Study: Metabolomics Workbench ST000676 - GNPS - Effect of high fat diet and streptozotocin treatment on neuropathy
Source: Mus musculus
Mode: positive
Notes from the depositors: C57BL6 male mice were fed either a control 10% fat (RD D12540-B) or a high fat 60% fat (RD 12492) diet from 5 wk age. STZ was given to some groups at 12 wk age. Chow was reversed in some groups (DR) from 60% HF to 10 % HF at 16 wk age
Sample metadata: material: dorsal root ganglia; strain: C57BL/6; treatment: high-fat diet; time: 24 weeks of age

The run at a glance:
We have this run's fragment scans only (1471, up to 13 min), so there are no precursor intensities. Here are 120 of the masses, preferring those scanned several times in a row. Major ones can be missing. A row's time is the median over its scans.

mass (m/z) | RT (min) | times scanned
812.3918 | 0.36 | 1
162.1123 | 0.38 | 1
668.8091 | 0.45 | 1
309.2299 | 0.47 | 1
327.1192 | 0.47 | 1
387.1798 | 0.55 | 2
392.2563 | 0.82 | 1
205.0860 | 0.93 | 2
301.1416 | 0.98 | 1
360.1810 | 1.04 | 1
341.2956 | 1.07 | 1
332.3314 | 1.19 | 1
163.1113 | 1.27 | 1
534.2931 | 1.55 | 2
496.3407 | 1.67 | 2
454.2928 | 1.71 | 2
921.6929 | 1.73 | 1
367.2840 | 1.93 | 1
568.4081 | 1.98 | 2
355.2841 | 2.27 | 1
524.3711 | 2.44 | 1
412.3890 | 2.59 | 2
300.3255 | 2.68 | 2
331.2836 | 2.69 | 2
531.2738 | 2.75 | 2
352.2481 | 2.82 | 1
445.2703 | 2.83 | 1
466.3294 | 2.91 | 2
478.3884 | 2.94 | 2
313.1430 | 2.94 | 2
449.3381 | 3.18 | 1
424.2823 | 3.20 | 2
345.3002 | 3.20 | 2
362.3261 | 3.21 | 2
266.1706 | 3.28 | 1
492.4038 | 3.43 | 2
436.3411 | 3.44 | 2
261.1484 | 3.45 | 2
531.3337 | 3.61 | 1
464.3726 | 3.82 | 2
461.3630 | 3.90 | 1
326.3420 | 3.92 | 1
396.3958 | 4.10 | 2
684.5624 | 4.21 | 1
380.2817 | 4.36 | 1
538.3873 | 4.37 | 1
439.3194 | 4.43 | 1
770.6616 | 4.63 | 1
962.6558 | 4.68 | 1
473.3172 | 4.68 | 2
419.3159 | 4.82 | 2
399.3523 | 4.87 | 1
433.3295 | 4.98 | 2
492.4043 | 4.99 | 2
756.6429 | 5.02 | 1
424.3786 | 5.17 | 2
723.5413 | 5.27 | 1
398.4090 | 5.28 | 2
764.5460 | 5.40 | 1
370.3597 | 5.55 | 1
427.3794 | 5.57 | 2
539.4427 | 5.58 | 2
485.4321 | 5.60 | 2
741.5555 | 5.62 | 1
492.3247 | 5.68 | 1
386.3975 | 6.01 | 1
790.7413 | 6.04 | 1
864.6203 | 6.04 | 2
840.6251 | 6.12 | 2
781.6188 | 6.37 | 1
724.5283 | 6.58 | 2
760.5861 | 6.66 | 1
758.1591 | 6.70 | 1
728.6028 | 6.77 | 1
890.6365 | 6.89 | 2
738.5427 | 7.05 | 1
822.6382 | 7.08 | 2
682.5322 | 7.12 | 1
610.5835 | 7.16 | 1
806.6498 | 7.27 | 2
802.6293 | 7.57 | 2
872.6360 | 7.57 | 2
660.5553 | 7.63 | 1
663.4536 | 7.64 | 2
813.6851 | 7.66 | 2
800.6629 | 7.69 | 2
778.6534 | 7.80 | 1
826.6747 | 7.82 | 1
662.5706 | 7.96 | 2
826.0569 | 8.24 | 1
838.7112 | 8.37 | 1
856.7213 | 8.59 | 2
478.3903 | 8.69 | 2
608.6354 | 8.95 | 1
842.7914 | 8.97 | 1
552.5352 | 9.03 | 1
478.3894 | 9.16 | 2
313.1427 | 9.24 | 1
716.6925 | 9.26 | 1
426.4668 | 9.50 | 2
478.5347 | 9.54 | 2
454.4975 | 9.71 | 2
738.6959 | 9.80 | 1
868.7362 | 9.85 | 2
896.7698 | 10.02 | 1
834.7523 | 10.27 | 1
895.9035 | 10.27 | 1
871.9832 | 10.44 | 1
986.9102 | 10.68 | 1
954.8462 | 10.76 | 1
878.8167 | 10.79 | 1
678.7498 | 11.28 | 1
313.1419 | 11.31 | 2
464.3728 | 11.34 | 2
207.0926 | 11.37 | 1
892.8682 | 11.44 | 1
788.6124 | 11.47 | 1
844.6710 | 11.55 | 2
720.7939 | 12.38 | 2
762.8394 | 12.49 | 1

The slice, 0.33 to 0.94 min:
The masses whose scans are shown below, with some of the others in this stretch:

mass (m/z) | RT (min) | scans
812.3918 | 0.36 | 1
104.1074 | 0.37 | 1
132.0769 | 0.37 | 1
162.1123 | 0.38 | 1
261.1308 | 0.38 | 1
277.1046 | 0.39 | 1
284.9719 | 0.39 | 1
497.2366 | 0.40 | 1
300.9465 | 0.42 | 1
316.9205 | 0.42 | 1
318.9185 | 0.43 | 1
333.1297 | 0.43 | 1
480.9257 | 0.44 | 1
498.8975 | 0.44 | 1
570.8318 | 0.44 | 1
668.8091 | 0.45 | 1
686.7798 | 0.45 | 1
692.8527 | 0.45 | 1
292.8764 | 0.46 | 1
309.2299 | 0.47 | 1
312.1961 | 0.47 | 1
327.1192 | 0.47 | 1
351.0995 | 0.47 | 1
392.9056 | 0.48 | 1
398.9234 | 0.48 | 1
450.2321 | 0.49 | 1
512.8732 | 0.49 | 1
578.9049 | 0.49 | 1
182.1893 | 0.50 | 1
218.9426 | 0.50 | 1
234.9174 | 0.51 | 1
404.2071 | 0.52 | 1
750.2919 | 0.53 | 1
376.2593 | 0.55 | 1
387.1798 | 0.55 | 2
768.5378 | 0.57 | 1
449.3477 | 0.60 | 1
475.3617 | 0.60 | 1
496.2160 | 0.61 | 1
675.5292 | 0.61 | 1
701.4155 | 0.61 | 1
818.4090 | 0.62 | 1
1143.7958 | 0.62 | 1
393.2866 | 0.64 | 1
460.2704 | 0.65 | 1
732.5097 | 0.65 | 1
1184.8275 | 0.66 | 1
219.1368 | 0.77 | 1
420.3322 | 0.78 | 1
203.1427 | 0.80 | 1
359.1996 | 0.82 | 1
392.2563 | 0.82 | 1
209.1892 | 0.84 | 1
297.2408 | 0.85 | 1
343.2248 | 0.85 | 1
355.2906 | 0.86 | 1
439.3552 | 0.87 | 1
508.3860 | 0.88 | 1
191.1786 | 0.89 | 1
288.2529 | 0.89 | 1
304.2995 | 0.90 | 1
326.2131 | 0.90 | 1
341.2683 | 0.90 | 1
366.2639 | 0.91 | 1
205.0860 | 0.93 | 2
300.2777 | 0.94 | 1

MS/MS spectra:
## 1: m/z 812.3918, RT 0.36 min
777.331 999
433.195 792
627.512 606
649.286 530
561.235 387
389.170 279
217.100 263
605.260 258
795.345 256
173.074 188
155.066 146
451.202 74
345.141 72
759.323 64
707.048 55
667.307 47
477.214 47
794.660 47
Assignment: Ion formula probably C36H62NO19+. A better scan would help confirm this.

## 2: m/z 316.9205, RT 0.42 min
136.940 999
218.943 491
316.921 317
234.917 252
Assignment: Probably not a sample metabolite as such: salt cluster ion, C4H9O8PNaK2+. Estimated probability 0.97.

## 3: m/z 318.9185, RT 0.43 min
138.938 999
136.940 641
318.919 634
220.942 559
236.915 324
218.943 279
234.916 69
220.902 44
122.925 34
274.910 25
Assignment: Likely inorganic or metal-containing ion. Estimated probability 0.80.

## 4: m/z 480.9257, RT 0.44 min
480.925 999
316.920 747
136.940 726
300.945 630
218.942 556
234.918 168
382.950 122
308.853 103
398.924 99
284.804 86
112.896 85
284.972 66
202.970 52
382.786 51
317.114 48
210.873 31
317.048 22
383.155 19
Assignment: Likely inorganic or metal-containing ion. Estimated probability 0.80.

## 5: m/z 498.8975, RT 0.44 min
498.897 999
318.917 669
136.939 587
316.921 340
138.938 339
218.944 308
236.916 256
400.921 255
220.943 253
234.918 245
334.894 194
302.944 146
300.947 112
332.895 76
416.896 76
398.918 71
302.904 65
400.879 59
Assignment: Likely salt cluster ion. Estimated probability 0.80.

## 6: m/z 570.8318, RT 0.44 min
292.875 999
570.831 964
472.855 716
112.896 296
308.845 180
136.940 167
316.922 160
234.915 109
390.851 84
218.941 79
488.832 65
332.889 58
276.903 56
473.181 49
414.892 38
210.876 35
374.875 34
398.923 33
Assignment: Likely inorganic or metal-containing ion. Estimated probability 0.80.

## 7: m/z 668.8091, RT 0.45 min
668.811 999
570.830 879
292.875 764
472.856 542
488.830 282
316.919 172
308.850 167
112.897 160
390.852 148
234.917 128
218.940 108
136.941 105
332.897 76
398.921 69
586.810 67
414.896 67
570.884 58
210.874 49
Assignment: Likely inorganic or metal-containing ion. Estimated probability 0.80.

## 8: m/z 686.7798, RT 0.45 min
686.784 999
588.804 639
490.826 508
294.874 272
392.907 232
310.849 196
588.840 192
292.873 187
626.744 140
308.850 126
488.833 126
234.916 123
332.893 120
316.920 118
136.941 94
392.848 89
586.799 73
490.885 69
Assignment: Likely inorganic or metal-containing ion. Estimated probability 0.80.

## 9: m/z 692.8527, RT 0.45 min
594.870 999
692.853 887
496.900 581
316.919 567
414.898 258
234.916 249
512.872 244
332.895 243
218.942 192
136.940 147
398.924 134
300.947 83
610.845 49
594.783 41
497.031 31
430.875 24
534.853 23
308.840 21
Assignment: Likely inorganic or metal-containing ion. Estimated probability 0.80.

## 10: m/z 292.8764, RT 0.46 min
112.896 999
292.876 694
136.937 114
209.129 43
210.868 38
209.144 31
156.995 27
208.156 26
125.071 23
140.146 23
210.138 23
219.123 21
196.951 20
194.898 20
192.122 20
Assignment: Probably not a sample metabolite as such: salt cluster ion, C2H6O6ClPNaK2+. Estimated probability 0.95.

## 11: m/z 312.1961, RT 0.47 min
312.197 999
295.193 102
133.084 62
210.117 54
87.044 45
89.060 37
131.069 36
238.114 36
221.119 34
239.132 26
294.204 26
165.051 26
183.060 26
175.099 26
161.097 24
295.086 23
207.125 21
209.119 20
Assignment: Ion formula probably C20H26NO2+. This spectrum alone may not be enough to confirm it.

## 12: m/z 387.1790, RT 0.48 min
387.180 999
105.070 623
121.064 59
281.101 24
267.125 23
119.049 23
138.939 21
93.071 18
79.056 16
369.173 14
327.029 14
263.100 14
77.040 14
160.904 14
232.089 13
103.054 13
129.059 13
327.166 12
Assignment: C22H27O6+; most likely C22H26O6 as [M+H]+. No structure assigned. Estimated probability 0.88.
Peak formulas, by exact mass:
- m/z 387.180 C22H27O6+ precursor
- m/z 121.064 C8H9O+
- m/z 105.070 C8H9+
Candidates for C22H26O6 [M+H]+, with the chance of each:
- Cc1ccc(C2OC3COC(c4ccc(C)cc4)OC3C(C(O)CO)O2)cc1, p=0.51
- Cc1ccc(C2OCC(C3OC(c4ccc(C)cc4)OC3C(O)CO)O2)cc1, p=0.05
- Cc1ccc(C2OCC(C(O)C(O)C3COC(c4ccc(C)cc4)O3)O2)cc1, p=0.04
- something else, p=0.40

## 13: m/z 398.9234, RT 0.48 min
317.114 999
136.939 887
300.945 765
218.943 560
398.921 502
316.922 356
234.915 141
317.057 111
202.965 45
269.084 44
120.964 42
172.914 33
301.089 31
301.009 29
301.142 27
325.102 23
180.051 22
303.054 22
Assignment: Likely inorganic or metal-containing ion. Estimated probability 0.80.

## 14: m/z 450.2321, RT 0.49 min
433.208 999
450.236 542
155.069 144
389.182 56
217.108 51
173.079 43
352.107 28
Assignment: Likely 1,4,7,14,17,20-hexaoxacyclohexacosane-8,13,21,26-tetrone, O=C1CCCCC(=O)OCCOCCOC(=O)CCCCC(=O)OCCOCCO1 (C20H32O10, [M+NH4]+). Estimated probability 0.74. Likely class: Carboxylic acids and derivatives.
Peak formulas, by exact mass:
- m/z 450.236 C20H36NO10+ precursor
- m/z 433.208 C20H33O10+ loss of NH3
- m/z 389.182 C18H29O9+ loss of C2H7NO
- m/z 217.108 C10H17O5+
- m/z 155.069 C8H11O3+
Candidates for C20H32O10 [M+NH4]+, with the chance of each:
- 1,4,7,14,17,20-hexaoxacyclohexacosane-8,13,21,26-tetrone, O=C1CCCCC(=O)OCCOCCOC(=O)CCCCC(=O)OCCOCCO1, p=0.74
- something else, p=0.26

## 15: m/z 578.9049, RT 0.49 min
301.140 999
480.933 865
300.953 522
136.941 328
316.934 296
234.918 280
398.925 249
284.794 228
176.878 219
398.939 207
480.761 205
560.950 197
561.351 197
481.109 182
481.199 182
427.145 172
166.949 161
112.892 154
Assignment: Likely inorganic or metal-containing ion. A better scan would help confirm this. Estimated probability 0.77.

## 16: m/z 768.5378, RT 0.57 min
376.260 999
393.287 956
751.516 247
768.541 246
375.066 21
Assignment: [2M+NH4]+ of C21H33N3O3; best candidate, uncertain: CC(C)(C)C(=O)Nc1cc(NC(=O)C(C)(C)C)cc(NC(=O)C(C)(C)C)c1. Estimated probability 0.65. Likely class: Benzene and substituted derivatives. This ion alone may not settle the call.
Peak formulas, by exact mass:
- m/z 768.541 C42H70N7O6+ precursor
- m/z 751.516 C42H67N6O6+ loss of NH3
- m/z 376.260 C21H34N3O3+

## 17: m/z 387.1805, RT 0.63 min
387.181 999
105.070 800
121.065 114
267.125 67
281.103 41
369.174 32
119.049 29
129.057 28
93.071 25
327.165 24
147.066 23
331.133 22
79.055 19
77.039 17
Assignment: C22H27O6+; most likely C22H26O6 as [M+H]+. No structure assigned. Estimated probability 0.89.
Peak formulas, by exact mass:
- m/z 387.181 C22H27O6+ precursor
- m/z 281.103 C14H17O6+
- m/z 121.065 C8H9O+
- m/z 105.070 C8H9+
Candidates for C22H26O6 [M+H]+, with the chance of each:
- Cc1ccc(C2OC3COC(c4ccc(C)cc4)OC3C(C(O)CO)O2)cc1, p=0.51
- Cc1ccc(C2OCC(C3OC(c4ccc(C)cc4)OC3C(O)CO)O2)cc1, p=0.05
- Cc1ccc(C2OCC(C(O)C(O)C3COC(c4ccc(C)cc4)O3)O2)cc1, p=0.04
- something else, p=0.40

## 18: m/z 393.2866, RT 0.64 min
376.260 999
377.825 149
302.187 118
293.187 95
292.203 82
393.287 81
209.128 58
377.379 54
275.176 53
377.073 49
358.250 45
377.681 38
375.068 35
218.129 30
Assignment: Appears at about the same time as scan 16, and together they fit one molecule, C21H33N3O3, as [2M+NH4]+ there and [M+NH4]+ here. [M+NH4]+ of C21H33N3O3; best candidate, uncertain: CC(C)(C)C(=O)Nc1cc(NC(=O)C(C)(C)C)cc(NC(=O)C(C)(C)C)c1. Estimated probability 0.63. Likely class: Benzene and substituted derivatives.
Peak formulas, by exact mass:
- m/z 393.287 C21H37N4O3+ precursor
- m/z 376.260 C21H34N3O3+ loss of NH3
- m/z 358.250 C21H32N3O2+ loss of H2O + NH3
- m/z 302.187 C19H26O3+•
- m/z 293.187 C16H25N2O3+
- m/z 292.203 C16H26N3O2+
- m/z 275.176 C16H23N2O2+
- m/z 209.128 C11H17N2O2+
Candidates for C21H33N3O3 [M+NH4]+, with the chance of each:
- CC(C)(C)C(=O)Nc1cc(NC(=O)C(C)(C)C)cc(NC(=O)C(C)(C)C)c1, p=0.63
- N-[3,5-bis(2-methylbutanoylamino)phenyl]-2-methylbutanamide, CCC(C)C(=O)Nc1cc(NC(=O)C(C)CC)cc(NC(=O)C(C)CC)c1, p=0.05
- something else, p=0.32

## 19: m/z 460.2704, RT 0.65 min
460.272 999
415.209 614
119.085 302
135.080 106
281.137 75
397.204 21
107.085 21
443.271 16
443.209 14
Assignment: Ion formula probably C26H38NO6+. Estimated probability 0.59.
Peak formulas, by exact mass:
- m/z 460.272 C26H38NO6+ precursor
- m/z 415.209 C24H31O6+ loss of C2H7N
- m/z 281.137 C15H21O5+
- m/z 135.080 C9H11O+
- m/z 119.085 C9H11+

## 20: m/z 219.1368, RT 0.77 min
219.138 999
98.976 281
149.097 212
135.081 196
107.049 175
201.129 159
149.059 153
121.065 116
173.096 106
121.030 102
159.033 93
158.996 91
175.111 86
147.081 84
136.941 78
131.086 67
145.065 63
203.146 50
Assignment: C14H19O2+; most likely C14H18O2 as [M+H]+. No structure assigned. Estimated probability 0.88.
Peak formulas, by exact mass:
- m/z 219.138 C14H19O2+ precursor
- m/z 175.111 C12H15O+ loss of C2H4O
- m/z 173.096 C12H13O+ loss of C2H6O
- m/z 149.097 C10H13O+ loss of C4H6O
- m/z 149.059 C9H9O2+ loss of C5H10
- m/z 147.081 C10H11O+ loss of C4H8O
- m/z 145.065 C10H9O+ loss of C4H10O
- m/z 135.081 C9H11O+ loss of C5H8O
- m/z 131.086 C10H11+ loss of C4H8O2
- m/z 121.065 C8H9O+ loss of C6H10O
- m/z 107.049 C7H7O+

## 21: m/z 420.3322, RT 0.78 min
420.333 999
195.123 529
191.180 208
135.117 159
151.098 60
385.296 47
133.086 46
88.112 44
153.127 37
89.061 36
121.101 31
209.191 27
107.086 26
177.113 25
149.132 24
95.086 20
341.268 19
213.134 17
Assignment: C22H46NO6+; most likely C22H42O6 as [M+NH4]+. No structure assigned. Estimated probability 0.82.
Peak formulas, by exact mass:
- m/z 420.333 C22H46NO6+ precursor
- m/z 385.296 C22H41O5+ loss of H2O + NH3
- m/z 209.191 C14H25O+
- m/z 195.123 C8H19O5+
- m/z 191.180 C14H23+
- m/z 153.127 C10H17O+
- m/z 151.098 C6H15O4+
- m/z 149.132 C11H17+
- m/z 135.117 C10H15+
- m/z 121.101 C9H13+
- m/z 107.086 C8H11+

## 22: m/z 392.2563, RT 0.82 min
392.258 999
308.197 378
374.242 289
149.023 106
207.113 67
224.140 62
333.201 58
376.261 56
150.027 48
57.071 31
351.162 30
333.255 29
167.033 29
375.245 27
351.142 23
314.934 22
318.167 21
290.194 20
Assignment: Ranked ion formulas (unconfirmed): C21H34N3O4+, score 0.27.

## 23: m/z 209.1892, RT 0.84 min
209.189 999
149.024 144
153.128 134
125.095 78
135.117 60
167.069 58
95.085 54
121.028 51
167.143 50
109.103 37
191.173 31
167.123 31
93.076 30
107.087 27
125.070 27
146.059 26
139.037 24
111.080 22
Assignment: The ion is C14H25O+. A better scan would help confirm this.

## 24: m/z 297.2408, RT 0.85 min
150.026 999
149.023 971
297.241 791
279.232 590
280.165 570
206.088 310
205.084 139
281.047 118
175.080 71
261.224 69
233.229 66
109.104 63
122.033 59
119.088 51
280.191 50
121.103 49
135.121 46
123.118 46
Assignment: Ion formula probably C18H33O3+. This spectrum alone may not be enough to confirm it.

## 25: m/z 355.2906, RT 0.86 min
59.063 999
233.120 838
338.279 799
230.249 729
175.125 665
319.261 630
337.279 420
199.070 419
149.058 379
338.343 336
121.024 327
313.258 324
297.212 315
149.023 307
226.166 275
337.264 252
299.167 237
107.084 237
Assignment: Neutral losses: H2O to 337.279.

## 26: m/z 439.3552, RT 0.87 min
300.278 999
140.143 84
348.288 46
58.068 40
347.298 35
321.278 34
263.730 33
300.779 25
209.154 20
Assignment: Small ions: 140.143 C9H18N+. Ranked ion formulas (unconfirmed): C25H47N2O4+, score 0.12.

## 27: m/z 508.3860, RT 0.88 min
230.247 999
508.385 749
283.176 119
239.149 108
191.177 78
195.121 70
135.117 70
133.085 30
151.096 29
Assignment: Small ions: 135.117 C10H15+. Ranked ion formulas (unconfirmed): C26H54NO8+, score 0.31.

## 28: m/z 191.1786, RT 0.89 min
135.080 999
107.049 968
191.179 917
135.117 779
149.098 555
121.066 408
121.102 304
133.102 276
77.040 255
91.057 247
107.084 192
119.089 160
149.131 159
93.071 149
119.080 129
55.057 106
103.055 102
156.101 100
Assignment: The ion is C14H23+. A better scan would help confirm this.

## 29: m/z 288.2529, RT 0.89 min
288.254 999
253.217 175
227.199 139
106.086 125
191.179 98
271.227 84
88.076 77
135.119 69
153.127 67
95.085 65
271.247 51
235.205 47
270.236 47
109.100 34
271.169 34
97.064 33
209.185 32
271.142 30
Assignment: Tentatively Lauryl diethanolamide, CCCCCCCCCCCC(=O)N(CCO)CCO or a related isomer (C16H33NO3, [M+H]+). Estimated probability 0.62. Likely class: Fatty Acyls.
Peak formulas, by exact mass:
- m/z 288.254 C16H34NO3+ precursor
- m/z 271.227 C16H31O3+ loss of NH3
- m/z 253.217 C16H29O2+ loss of H2O + NH3
- m/z 235.205 C16H27O+ loss of 2 H2O + NH3
- m/z 227.199 C14H27O2+ loss of C2H7NO
- m/z 191.179 C14H23+
- m/z 153.127 C10H17O+
- m/z 109.100 C8H13+
- m/z 106.086 C4H12NO2+
- m/z 97.064 C6H9O+
- m/z 95.085 C7H11+
- m/z 88.076 C4H10NO+

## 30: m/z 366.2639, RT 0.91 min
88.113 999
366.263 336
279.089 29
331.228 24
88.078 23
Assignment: Ion formula probably C21H36NO4+. Estimated probability 0.85.
Peak formulas, by exact mass:
- m/z 366.263 C21H36NO4+ precursor
- m/z 88.113 C5H14N+

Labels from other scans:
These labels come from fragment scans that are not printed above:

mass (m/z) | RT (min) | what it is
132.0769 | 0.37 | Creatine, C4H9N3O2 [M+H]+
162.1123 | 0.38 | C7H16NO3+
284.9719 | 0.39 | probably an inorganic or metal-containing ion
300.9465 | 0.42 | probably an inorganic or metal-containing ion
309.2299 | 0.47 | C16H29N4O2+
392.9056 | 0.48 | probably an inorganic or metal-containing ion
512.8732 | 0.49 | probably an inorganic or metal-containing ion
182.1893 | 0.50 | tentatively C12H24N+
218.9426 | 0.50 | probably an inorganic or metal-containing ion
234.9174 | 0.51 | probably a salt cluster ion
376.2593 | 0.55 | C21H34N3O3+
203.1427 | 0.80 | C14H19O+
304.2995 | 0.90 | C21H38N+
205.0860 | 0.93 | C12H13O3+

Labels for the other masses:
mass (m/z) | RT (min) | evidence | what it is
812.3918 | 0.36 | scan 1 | tentatively C36H62NO19+
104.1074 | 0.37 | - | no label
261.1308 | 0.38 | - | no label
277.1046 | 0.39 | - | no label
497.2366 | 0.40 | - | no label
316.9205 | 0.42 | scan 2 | probably a salt cluster ion
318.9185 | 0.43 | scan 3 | probably an inorganic or metal-containing ion
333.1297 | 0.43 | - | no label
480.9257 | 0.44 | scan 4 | probably an inorganic or metal-containing ion
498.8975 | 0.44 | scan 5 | probably a salt cluster ion
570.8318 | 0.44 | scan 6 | probably an inorganic or metal-containing ion
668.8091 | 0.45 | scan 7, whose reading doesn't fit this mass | no label
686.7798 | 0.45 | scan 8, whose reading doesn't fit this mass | no label
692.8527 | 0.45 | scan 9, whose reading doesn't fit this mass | no label
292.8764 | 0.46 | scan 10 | probably a salt cluster ion
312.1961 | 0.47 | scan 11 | tentatively C20H26NO2+
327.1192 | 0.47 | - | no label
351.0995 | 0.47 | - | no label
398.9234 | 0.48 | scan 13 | probably an inorganic or metal-containing ion
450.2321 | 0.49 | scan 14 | likely 1,4,7,14,17,20-hexaoxacyclohexacosane-8,13,21,26-tetrone, C20H32O10 [M+NH4]+, usually a lab contaminant
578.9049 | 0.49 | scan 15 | probably an inorganic or metal-containing ion
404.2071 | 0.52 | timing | probably [M+NH4]+ of the molecule that gives 387.1798 (C22H26O6)
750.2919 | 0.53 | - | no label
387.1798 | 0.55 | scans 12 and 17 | probably C22H26O6 [M+H]+
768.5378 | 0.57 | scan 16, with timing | probably [2M+NH4]+ of the molecule that gives 393.2866 (C21H33N3O3), usually a lab contaminant
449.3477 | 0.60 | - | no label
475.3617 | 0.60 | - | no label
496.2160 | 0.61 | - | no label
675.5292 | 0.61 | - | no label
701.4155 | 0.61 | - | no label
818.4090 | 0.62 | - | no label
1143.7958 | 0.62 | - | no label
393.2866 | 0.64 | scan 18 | tentatively CC(C)(C)C(=O)Nc1cc(NC(=O)C(C)(C)C)cc(NC(=O)C(C)(C)C)c1, C21H33N3O3 [M+NH4]+, usually a lab contaminant
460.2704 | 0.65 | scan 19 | tentatively C26H38NO6+
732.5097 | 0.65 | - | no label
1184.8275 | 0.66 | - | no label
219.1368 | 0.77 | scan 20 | probably C14H18O2 [M+H]+
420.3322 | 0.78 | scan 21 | probably C22H42O6 [M+NH4]+
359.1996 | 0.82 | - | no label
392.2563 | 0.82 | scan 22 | no label
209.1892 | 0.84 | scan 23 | probably C14H25O+
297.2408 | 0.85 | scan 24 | tentatively C18H33O3+
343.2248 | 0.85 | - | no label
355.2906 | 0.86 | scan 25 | no label
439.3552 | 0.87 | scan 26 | no label
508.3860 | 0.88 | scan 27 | no label
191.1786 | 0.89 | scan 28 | probably C14H23+
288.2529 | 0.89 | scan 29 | tentatively Lauryl diethanolamide or an isomer, C16H33NO3 [M+H]+, usually a lab contaminant
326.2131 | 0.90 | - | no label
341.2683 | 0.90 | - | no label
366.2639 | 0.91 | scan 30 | tentatively C21H36NO4+
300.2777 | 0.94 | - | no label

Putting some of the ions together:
- At 0.55 min, 2 masses probably come from one molecule, C22H26O6: 387.1798 [M+H]+ and 404.2071 [M+NH4]+.
- At 0.64 min, 2 masses probably come from one molecule, tentatively CC(C)(C)C(=O)Nc1cc(NC(=O)C(C)(C)C)cc(NC(=O)C(C)(C)C)c1 (C21H33N3O3), usually a lab contaminant: 393.2866 [M+NH4]+ and 768.5378 [2M+NH4]+.